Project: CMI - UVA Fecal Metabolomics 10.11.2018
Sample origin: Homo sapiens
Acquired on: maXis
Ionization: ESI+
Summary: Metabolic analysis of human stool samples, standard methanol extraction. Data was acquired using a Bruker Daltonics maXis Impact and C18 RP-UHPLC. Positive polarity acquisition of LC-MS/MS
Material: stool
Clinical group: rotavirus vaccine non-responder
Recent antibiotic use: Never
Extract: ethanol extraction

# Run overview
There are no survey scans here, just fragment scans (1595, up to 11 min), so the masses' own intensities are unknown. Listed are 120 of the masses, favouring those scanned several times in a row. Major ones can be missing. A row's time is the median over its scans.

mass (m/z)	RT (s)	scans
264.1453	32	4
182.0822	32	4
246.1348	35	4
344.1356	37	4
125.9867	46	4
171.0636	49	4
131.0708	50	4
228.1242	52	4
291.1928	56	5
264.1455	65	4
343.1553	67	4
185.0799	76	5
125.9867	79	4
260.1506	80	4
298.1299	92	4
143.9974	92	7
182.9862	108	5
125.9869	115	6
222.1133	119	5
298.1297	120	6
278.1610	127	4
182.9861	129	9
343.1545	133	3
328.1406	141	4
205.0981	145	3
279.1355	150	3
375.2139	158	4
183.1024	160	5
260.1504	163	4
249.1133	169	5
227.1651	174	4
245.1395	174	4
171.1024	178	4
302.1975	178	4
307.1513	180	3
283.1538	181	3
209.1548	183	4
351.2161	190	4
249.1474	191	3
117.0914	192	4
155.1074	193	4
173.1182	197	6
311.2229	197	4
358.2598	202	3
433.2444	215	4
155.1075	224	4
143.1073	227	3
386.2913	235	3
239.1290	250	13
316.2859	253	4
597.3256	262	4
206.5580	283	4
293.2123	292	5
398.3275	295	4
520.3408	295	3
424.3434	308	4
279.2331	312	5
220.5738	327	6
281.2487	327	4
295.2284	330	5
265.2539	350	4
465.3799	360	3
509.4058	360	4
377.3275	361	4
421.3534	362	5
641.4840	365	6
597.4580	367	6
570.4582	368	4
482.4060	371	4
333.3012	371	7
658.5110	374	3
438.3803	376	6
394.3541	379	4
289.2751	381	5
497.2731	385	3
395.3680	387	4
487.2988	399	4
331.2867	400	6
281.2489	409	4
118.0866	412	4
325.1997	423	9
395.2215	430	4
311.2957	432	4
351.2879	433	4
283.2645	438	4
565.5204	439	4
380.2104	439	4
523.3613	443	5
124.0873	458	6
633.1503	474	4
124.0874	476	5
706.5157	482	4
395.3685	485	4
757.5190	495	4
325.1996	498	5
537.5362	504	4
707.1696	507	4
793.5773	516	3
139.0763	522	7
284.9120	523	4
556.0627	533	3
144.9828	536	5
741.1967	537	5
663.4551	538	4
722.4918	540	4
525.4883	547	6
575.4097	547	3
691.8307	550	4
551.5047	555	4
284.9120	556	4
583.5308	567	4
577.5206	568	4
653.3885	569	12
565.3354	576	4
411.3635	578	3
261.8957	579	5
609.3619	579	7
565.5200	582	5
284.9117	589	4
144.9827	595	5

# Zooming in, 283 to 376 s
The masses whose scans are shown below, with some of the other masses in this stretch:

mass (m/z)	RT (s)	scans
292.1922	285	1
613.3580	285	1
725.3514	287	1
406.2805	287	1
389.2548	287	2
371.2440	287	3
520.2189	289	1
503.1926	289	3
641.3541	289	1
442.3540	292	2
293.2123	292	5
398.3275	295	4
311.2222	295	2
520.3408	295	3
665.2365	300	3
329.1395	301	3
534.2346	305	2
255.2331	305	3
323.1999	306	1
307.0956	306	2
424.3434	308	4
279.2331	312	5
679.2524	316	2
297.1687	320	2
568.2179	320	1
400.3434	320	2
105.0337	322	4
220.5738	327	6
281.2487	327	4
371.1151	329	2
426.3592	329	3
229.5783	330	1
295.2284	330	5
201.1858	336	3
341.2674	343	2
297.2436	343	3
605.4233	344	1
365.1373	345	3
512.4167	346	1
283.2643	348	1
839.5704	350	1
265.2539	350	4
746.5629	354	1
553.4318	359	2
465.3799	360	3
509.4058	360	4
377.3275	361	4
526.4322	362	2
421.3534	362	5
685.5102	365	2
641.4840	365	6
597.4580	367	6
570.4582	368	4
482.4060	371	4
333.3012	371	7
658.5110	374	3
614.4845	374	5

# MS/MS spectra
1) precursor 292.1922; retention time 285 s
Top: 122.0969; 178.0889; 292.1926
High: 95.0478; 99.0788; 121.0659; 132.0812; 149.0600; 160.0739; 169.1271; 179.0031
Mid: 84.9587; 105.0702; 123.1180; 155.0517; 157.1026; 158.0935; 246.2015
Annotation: Likely formula C17H25NO3 ([M+H]+, ion C17H26NO3+). Much of the strong signal is not assigned to this ion.

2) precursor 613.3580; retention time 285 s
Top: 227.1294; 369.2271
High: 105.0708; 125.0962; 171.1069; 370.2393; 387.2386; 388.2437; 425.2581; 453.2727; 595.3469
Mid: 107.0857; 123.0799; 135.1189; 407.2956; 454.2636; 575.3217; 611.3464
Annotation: Losses from the precursor: H2O to 595.3469. Low-mass fragments fit 107.0857 C8H11+, 105.0708 C8H9+.

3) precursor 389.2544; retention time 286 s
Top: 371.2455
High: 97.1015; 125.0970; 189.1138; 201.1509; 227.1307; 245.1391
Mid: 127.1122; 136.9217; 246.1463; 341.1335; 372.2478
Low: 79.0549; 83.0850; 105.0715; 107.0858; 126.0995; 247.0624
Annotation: Composition C20H37O7+; not identified further.

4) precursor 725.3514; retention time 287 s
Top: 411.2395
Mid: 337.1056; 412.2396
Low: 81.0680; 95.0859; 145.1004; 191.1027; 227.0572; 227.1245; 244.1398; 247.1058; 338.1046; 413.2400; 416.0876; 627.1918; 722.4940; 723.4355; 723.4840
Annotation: Ion formula probably C38H54NaO12+.
Peaks:
  m/z 95.0859 C7H11+
  m/z 337.1056 C18H18NaO5+
  m/z 411.2395 C22H35O7+
  m/z 412.2396 C27H33NaO2+•

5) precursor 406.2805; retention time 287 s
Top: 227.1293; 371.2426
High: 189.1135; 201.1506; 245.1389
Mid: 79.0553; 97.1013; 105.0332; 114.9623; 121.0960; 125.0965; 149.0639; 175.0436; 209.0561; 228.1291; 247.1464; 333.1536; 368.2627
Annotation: Ion formula probably C20H40NO7+. Another ion of the same compound would help confirm this.

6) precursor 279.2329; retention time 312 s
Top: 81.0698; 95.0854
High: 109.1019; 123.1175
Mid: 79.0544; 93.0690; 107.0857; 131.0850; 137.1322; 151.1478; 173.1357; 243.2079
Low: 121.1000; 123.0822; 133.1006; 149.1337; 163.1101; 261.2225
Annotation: Likely the lipid FA 18:3 (C18H30O2, [M+H]+).
Peaks:
  m/z 79.0544 C6H7+
  m/z 81.0698 C6H9+ loss of C12H22O2
  m/z 95.0854 C7H11+ loss of C11H20O2
  m/z 107.0857 C8H11+ loss of C10H20O2
  m/z 109.1019 C8H13+ loss of C10H18O2
  m/z 123.1175 C9H15+ loss of C9H16O2
  m/z 131.0850 C10H11+
  m/z 133.1006 C10H13+ loss of C8H18O2
  m/z 137.1322 C10H17+ loss of C8H14O2
  m/z 149.1337 C11H17+ loss of C7H14O2
  m/z 151.1478 C11H19+ loss of C7H12O2
  m/z 261.2225 C18H29O+ loss of H2O

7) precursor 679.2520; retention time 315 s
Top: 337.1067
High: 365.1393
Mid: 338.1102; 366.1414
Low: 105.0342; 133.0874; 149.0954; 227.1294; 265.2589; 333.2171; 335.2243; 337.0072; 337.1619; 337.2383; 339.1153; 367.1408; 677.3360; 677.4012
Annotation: Candidate ion formulas, none certain: C35H39N2O12+, score 0.23.

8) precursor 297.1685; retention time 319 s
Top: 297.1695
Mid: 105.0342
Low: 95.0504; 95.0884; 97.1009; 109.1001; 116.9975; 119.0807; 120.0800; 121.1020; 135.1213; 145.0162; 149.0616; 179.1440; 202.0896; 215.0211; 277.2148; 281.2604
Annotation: Low-mass fragments fit 121.1020 C9H13+, 97.1009 C7H13+.

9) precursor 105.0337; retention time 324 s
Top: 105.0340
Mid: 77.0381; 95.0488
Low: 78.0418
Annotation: Composition C7H5O+; not identified further. This scan alone may not settle the call.
Structure candidates for C7H4O [M+H]+, most likely first:
  bicyclo[3.1.0]hexa-1,3,5-triene-2-carbaldehyde, O=Cc1ccc2cc1-2: 11%
  bicyclo[2.2.1]hepta-1(6),3,5-trien-2-one, O=C1C=C2C=C=C1C2: 6%
  hept-1-en-3,5-diyn-1-one, CC#CC#CC=C=O: 5%
  not listed: 78%
Peaks:
  m/z 77.0381 C6H5+ loss of CO
  m/z 105.0340 C7H5O+ (precursor)

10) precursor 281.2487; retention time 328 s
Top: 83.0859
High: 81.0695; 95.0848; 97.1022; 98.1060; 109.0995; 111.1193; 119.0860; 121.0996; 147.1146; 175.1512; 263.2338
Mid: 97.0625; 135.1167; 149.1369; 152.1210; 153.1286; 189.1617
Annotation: Composition C18H33O2+; not identified further. This scan alone may not settle the call.

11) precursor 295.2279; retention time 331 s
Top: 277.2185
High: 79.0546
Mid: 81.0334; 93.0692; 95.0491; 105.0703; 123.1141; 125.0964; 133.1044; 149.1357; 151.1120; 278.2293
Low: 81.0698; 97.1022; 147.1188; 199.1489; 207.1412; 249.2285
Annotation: Composition C18H31O3+; not identified further.

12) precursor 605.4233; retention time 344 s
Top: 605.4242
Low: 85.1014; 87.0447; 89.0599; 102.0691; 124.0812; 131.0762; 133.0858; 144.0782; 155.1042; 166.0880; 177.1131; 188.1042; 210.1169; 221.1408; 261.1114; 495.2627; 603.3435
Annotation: [M+Na]+ of C30H62O10; a weak lead is Polidocanol, CCCCCCCCCCCCOCCOCCOCCOCCOCCOCCOCCOCCOCCO or something close to it. This scan alone may not settle the call.
Peaks:
  m/z 85.1014 C6H13+
  m/z 87.0447 C4H7O2+
  m/z 89.0599 C4H9O2+
  m/z 133.0858 C6H13O3+
  m/z 155.1042 C7H16NaO2+
  m/z 177.1131 C8H17O4+
  m/z 605.4242 C30H62NaO10+ (precursor)

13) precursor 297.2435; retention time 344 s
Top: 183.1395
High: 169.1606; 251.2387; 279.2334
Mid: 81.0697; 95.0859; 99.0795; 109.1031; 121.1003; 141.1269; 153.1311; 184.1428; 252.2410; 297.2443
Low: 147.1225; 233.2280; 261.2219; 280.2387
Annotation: Composition C18H33O3+; not identified further. This scan alone may not settle the call.

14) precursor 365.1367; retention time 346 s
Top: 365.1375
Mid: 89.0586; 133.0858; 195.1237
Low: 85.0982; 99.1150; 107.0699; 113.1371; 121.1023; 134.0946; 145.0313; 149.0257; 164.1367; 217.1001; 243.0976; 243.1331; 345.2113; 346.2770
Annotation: Composition C20H22NaO5+; not identified further. Another ion of the same compound would help confirm this.

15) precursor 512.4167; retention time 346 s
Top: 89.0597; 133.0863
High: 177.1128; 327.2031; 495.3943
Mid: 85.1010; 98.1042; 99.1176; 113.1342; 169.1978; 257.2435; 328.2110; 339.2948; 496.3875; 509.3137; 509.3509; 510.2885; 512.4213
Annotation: Likely formula C26H54O8 ([M+NH4]+, ion C26H58NO8+).
Structure candidates for C26H54O8 [M+NH4]+, most likely first:
  Dodecylheptaglycol, CCCCCCCCCCCCOCCOCCOCCOCCOCCOCCOCCO: 38%
  not listed: 62%
Peaks:
  m/z 85.1010 C6H13+
  m/z 89.0597 C4H9O2+
  m/z 99.1176 C7H15+
  m/z 133.0863 C6H13O3+
  m/z 177.1128 C8H17O4+
  m/z 327.2031 C14H31O8+ loss of C12H27N
  m/z 496.3875 C25H54NO8+ loss of CH4
  m/z 512.4213 C26H58NO8+ (precursor)

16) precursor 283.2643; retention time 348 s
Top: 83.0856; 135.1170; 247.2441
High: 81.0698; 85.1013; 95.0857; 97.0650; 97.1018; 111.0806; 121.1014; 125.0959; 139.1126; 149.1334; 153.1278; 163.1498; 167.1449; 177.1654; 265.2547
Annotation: Composition C18H35O2+; not identified further.
Peaks:
  m/z 81.0698 C6H9+
  m/z 83.0856 C6H11+
  m/z 85.1013 C6H13+ loss of C12H22O2
  m/z 95.0857 C7H11+ loss of C11H24O2
  m/z 97.0650 C6H9O+ loss of C12H26O
  m/z 97.1018 C7H13+ loss of C11H22O2
  m/z 111.0806 C7H11O+ loss of C11H24O
  m/z 121.1014 C9H13+
  m/z 125.0959 C8H13O+ loss of C10H22O
  m/z 135.1170 C10H15+
  m/z 139.1126 C9H15O+ loss of C9H20O
  m/z 149.1334 C11H17+
  m/z 153.1278 C10H17O+ loss of C8H18O

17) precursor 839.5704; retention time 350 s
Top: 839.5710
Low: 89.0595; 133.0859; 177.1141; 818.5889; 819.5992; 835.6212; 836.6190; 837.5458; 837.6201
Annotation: Ion formula probably C41H84NaO15+. Another ion of the same compound would help confirm this.

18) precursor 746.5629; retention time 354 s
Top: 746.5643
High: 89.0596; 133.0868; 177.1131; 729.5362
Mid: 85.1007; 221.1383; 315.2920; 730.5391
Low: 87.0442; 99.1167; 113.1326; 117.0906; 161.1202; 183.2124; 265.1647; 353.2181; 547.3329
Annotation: Ion formula probably C37H80NO13+.
Peaks:
  m/z 85.1007 C6H13+
  m/z 87.0442 C4H7O2+
  m/z 89.0596 C4H9O2+
  m/z 99.1167 C7H15+
  m/z 113.1326 C8H17+
  m/z 117.0906 C6H13O2+
  m/z 133.0868 C6H13O3+
  m/z 161.1202 C11H15N+•
  m/z 177.1131 C8H17O4+
  m/z 221.1383 C10H21O5+
  m/z 265.1647 C12H25O6+
  m/z 315.2920 C22H37N+•
  m/z 353.2181 C16H33O8+
  m/z 547.3329 C24H51O13+ loss of C13H29N
  m/z 729.5362 C37H77O13+ loss of NH3
  m/z 746.5643 C37H80NO13+ (precursor)

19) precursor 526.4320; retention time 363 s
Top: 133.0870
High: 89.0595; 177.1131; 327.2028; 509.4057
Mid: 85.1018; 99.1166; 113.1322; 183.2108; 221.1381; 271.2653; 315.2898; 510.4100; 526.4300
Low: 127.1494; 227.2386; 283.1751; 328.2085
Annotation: Ion formula probably C27H60NO8+.
Peaks:
  m/z 85.1018 C6H13+
  m/z 99.1166 C7H15+
  m/z 113.1322 C8H17+
  m/z 127.1494 C9H19+
  m/z 183.2108 C13H27+
  m/z 283.1751 C12H27O7+
  m/z 327.2028 C14H31O8+ loss of C13H29N
  m/z 509.4057 C27H57O8+ loss of NH3
  m/z 526.4300 C27H60NO8+ (precursor)

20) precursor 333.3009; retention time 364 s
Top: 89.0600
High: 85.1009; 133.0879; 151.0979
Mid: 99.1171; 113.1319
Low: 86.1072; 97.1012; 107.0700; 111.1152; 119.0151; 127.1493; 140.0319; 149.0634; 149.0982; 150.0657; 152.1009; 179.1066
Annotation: Likely formula C19H40O4 ([M+H]+, ion C19H41O4+). Class: Organooxygen compounds. This scan alone may not settle the call.
Structure candidates for C19H40O4 [M+H]+, most likely first:
  2-[2-(2-tridecoxyethoxy)ethoxy]ethanol, CCCCCCCCCCCCCOCCOCCOCCO: 42%
  2-[2-[2-(2-pentyloctoxy)ethoxy]ethoxy]ethanol, CCCCCCC(CCCCC)COCCOCCOCCO: 3%
  not listed: 55%
Peaks:
  m/z 85.1009 C6H13+
  m/z 99.1171 C7H15+
  m/z 107.0700 C4H11O3+
  m/z 113.1319 C8H17+
  m/z 127.1493 C9H19+

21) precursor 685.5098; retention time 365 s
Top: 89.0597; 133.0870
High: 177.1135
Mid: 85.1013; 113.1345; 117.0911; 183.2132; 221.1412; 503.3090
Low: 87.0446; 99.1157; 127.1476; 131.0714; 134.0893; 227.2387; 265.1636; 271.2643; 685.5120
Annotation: [M+H]+ of C35H72O12; a weak lead is CCCCCCCCCCCCCOCCOCCOCCOCCOCCOCCOCCOCCOCCOCCOCCO or something close to it.
Structure candidates for C35H72O12 [M+H]+, most likely first:
  CCCCCCCCCCCCCOCCOCCOCCOCCOCCOCCOCCOCCOCCOCCOCCO: 37%
  CC(C)CCCCCCCCCCOCCOCCOCCOCCOCCOCCOCCOCCOCCOCCOCCO: 4%
  not listed: 59%
Peaks:
  m/z 85.1013 C6H13+
  m/z 87.0446 C4H7O2+
  m/z 89.0597 C4H9O2+
  m/z 117.0911 C6H13O2+
  m/z 127.1476 C9H19+
  m/z 131.0714 C6H11O3+
  m/z 133.0870 C6H13O3+
  m/z 177.1135 C8H17O4+
  m/z 271.2643 C17H35O2+
  m/z 503.3090 C22H47O12+ loss of C13H26
  m/z 685.5120 C35H73O12+ (precursor)

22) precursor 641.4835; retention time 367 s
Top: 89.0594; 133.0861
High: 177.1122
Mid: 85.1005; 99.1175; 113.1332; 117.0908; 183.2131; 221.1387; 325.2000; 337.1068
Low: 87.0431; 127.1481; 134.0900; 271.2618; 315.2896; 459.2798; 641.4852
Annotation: [M+H]+ of C33H68O11; a weak lead is C13-Alcohol-10-ethoxylate, CCCCCCCCCCCCCOCCOCCOCCOCCOCCOCCOCCOCCOCCOCCO or something close to it.
Structure candidates for C33H68O11 [M+H]+, most likely first:
  C13-Alcohol-10-ethoxylate, CCCCCCCCCCCCCOCCOCCOCCOCCOCCOCCOCCOCCOCCOCCO: 34%
  CC(C)CCCCCCCCCCOCCOCCOCCOCCOCCOCCOCCOCCOCCOCCO: 3%
  not listed: 63%
Peaks:
  m/z 85.1005 C6H13+
  m/z 89.0594 C4H9O2+
  m/z 99.1175 C7H15+
  m/z 113.1332 C8H17+
  m/z 117.0908 C6H13O2+
  m/z 127.1481 C9H19+
  m/z 133.0861 C6H13O3+
  m/z 177.1122 C8H17O4+
  m/z 221.1387 C10H21O5+
  m/z 315.2896 C19H39O3+
  m/z 459.2798 C20H43O11+ loss of C13H26
  m/z 641.4852 C33H69O11+ (precursor)

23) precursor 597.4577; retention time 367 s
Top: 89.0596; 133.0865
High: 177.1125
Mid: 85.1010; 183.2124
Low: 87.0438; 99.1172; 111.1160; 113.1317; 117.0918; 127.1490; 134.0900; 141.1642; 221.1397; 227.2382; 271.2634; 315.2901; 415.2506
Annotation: Likely formula C31H64O10 ([M+H]+, ion C31H65O10+).
Structure candidates for C31H64O10 [M+H]+, most likely first:
  CCCCCCCCCCCCCOCCOCCOCCOCCOCCOCCOCCOCCOCCO: 35%
  CCCCCCCCCCC(C)COCCOCCOCCOCCOCCOCCOCCOCCOCCO: 4%
  CC(C)CCCCCCCCCCOCCOCCOCCOCCOCCOCCOCCOCCOCCO: 4%
  CCCCCCCC(CCCCC)OCCOCCOCCOCCOCCOCCOCCOCCOCCO: 3%
  not listed: 54%
Peaks:
  m/z 85.1010 C6H13+
  m/z 87.0438 C4H7O2+
  m/z 89.0596 C4H9O2+
  m/z 99.1172 C7H15+
  m/z 117.0918 C6H13O2+
  m/z 127.1490 C9H19+
  m/z 133.0865 C6H13O3+
  m/z 141.1642 C10H21+
  m/z 177.1125 C8H17O4+
  m/z 221.1397 C10H21O5+
  m/z 227.2382 C15H31O+
  m/z 315.2901 C19H39O3+

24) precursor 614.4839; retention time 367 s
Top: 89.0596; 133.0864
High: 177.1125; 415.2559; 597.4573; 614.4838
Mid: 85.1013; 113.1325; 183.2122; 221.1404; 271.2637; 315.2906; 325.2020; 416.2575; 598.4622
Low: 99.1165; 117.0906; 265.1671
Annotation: [M+NH4]+ of C31H64O10; a weak lead is CCCCCCCCCCCCCOCCOCCOCCOCCOCCOCCOCCOCCOCCO or something close to it.
Structure candidates for C31H64O10 [M+NH4]+, most likely first:
  CCCCCCCCCCCCCOCCOCCOCCOCCOCCOCCOCCOCCOCCO: 37%
  CC(C)CCCCCCCCCCOCCOCCOCCOCCOCCOCCOCCOCCOCCO: 6%
  CCCCCCCCCCC(C)COCCOCCOCCOCCOCCOCCOCCOCCOCCO: 4%
  not listed: 53%
Peaks:
  m/z 85.1013 C6H13+
  m/z 89.0596 C4H9O2+
  m/z 99.1165 C7H15+
  m/z 113.1325 C8H17+
  m/z 117.0906 C6H13O2+
  m/z 133.0864 C6H13O3+
  m/z 177.1125 C8H17O4+
  m/z 183.2122 C13H27+
  m/z 271.2637 C17H35O2+
  m/z 315.2906 C19H39O3+
  m/z 325.2020 C18H29O5+
  m/z 415.2559 C18H39O10+ loss of C13H29N
  m/z 597.4573 C31H65O10+ loss of NH3
  m/z 614.4838 C31H68NO10+ (precursor)

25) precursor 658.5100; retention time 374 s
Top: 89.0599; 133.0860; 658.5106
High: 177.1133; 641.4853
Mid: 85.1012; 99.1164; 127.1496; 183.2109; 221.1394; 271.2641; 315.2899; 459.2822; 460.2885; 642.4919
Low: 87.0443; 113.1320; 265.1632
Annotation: [M+NH4]+ of C33H68O11; a weak lead is C13-Alcohol-10-ethoxylate, CCCCCCCCCCCCCOCCOCCOCCOCCOCCOCCOCCOCCOCCOCCO or something close to it. Class: Organooxygen compounds.
Structure candidates for C33H68O11 [M+NH4]+, most likely first:
  C13-Alcohol-10-ethoxylate, CCCCCCCCCCCCCOCCOCCOCCOCCOCCOCCOCCOCCOCCOCCO: 40%
  CC(C)CCCCCCCCCCOCCOCCOCCOCCOCCOCCOCCOCCOCCOCCO: 7%
  not listed: 53%
Peaks:
  m/z 85.1012 C6H13+
  m/z 87.0443 C4H7O2+
  m/z 89.0599 C4H9O2+
  m/z 99.1164 C7H15+
  m/z 113.1320 C8H17+
  m/z 133.0860 C6H13O3+
  m/z 177.1133 C8H17O4+
  m/z 183.2109 C13H27+
  m/z 221.1394 C10H21O5+
  m/z 271.2641 C17H35O2+
  m/z 315.2899 C19H39O3+
  m/z 459.2822 C20H43O11+ loss of C13H29N
  m/z 641.4853 C33H69O11+ loss of NH3
  m/z 658.5106 C33H72NO11+ (precursor)

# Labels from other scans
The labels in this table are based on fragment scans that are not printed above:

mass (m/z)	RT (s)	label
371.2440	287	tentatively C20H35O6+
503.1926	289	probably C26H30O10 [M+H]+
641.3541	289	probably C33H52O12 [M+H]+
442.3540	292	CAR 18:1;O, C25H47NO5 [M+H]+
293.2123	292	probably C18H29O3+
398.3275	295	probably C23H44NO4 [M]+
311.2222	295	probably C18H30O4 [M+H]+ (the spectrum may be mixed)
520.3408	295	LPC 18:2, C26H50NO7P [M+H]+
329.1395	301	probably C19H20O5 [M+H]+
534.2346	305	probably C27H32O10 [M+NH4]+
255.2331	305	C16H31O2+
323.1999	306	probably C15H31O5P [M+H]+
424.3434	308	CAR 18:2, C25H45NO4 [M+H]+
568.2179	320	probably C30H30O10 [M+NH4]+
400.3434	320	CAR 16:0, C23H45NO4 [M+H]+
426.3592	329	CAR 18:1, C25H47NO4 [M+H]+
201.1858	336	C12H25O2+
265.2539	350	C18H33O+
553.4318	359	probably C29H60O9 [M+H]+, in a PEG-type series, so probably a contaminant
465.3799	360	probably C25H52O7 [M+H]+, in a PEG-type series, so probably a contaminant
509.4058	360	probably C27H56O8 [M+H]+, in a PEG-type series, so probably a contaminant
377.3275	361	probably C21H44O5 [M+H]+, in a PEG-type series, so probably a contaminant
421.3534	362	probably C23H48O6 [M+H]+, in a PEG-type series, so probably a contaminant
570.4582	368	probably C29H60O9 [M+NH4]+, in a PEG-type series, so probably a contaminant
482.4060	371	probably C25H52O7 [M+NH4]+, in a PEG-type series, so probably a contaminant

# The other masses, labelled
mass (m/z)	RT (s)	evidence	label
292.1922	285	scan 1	probably C17H25NO3 [M+H]+ (the spectrum may be mixed)
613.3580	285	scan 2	no label
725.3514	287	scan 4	tentatively C38H54NaO12+
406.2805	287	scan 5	tentatively C20H40NO7+
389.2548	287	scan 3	probably C20H37O7+
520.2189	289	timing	probably [M+NH4]+ of the molecule that gives 503.1926 (C26H30O10)
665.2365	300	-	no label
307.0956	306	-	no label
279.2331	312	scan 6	likely FA 18:3, C18H30O2 [M+H]+
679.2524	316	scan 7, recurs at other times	no label (perhaps background, or a peak's tail)
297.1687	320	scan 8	no label
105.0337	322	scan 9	probably C7H5O+
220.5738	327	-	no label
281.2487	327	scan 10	probably C18H33O2+
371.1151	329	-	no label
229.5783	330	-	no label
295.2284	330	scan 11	probably C18H31O3+
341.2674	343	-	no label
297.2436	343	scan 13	probably C18H33O3+
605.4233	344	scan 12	tentatively Polidocanol or an isomer, C30H62O10 [M+Na]+, usually a lab contaminant
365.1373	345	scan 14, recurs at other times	probably C20H22NaO5+ (perhaps background, or a peak's tail)
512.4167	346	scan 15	probably C26H54O8 [M+NH4]+
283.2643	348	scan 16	C18H35O2+
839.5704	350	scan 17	tentatively C41H84NaO15+
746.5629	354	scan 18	tentatively C37H80NO13+
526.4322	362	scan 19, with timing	probably [M+NH4]+ of the molecule that gives 509.4058 (C27H56O8), in a PEG-type series, so probably a contaminant
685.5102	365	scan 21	tentatively CCCCCCCCCCCCCOCCOCCOCCOCCOCCOCCOCCOCCOCCOCCOCCO or an isomer, C35H72O12 [M+H]+, usually a lab contaminant
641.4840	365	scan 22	tentatively C13-Alcohol-10-ethoxylate or an isomer, C33H68O11 [M+H]+, usually a lab contaminant
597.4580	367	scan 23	probably C31H64O10 [M+H]+, in a PEG-type series, so probably a contaminant
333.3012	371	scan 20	probably C19H40O4 [M+H]+, in a PEG-type series, so probably a contaminant
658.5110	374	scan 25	tentatively C13-Alcohol-10-ethoxylate or an isomer, C33H68O11 [M+NH4]+, usually a lab contaminant
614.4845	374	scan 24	tentatively CCCCCCCCCCCCCOCCOCCOCCOCCOCCOCCOCCOCCOCCO or an isomer, C31H64O10 [M+NH4]+, usually a lab contaminant

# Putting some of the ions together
- At 289 s, 2 masses probably come from one molecule, C26H30O10: 503.1926 [M+H]+ and 520.2189 [M+NH4]+.
- At 360 s, 2 masses probably come from one molecule, C27H56O8, in a PEG-type series, so probably a contaminant: 509.4058 [M+H]+ and 526.4322 [M+NH4]+.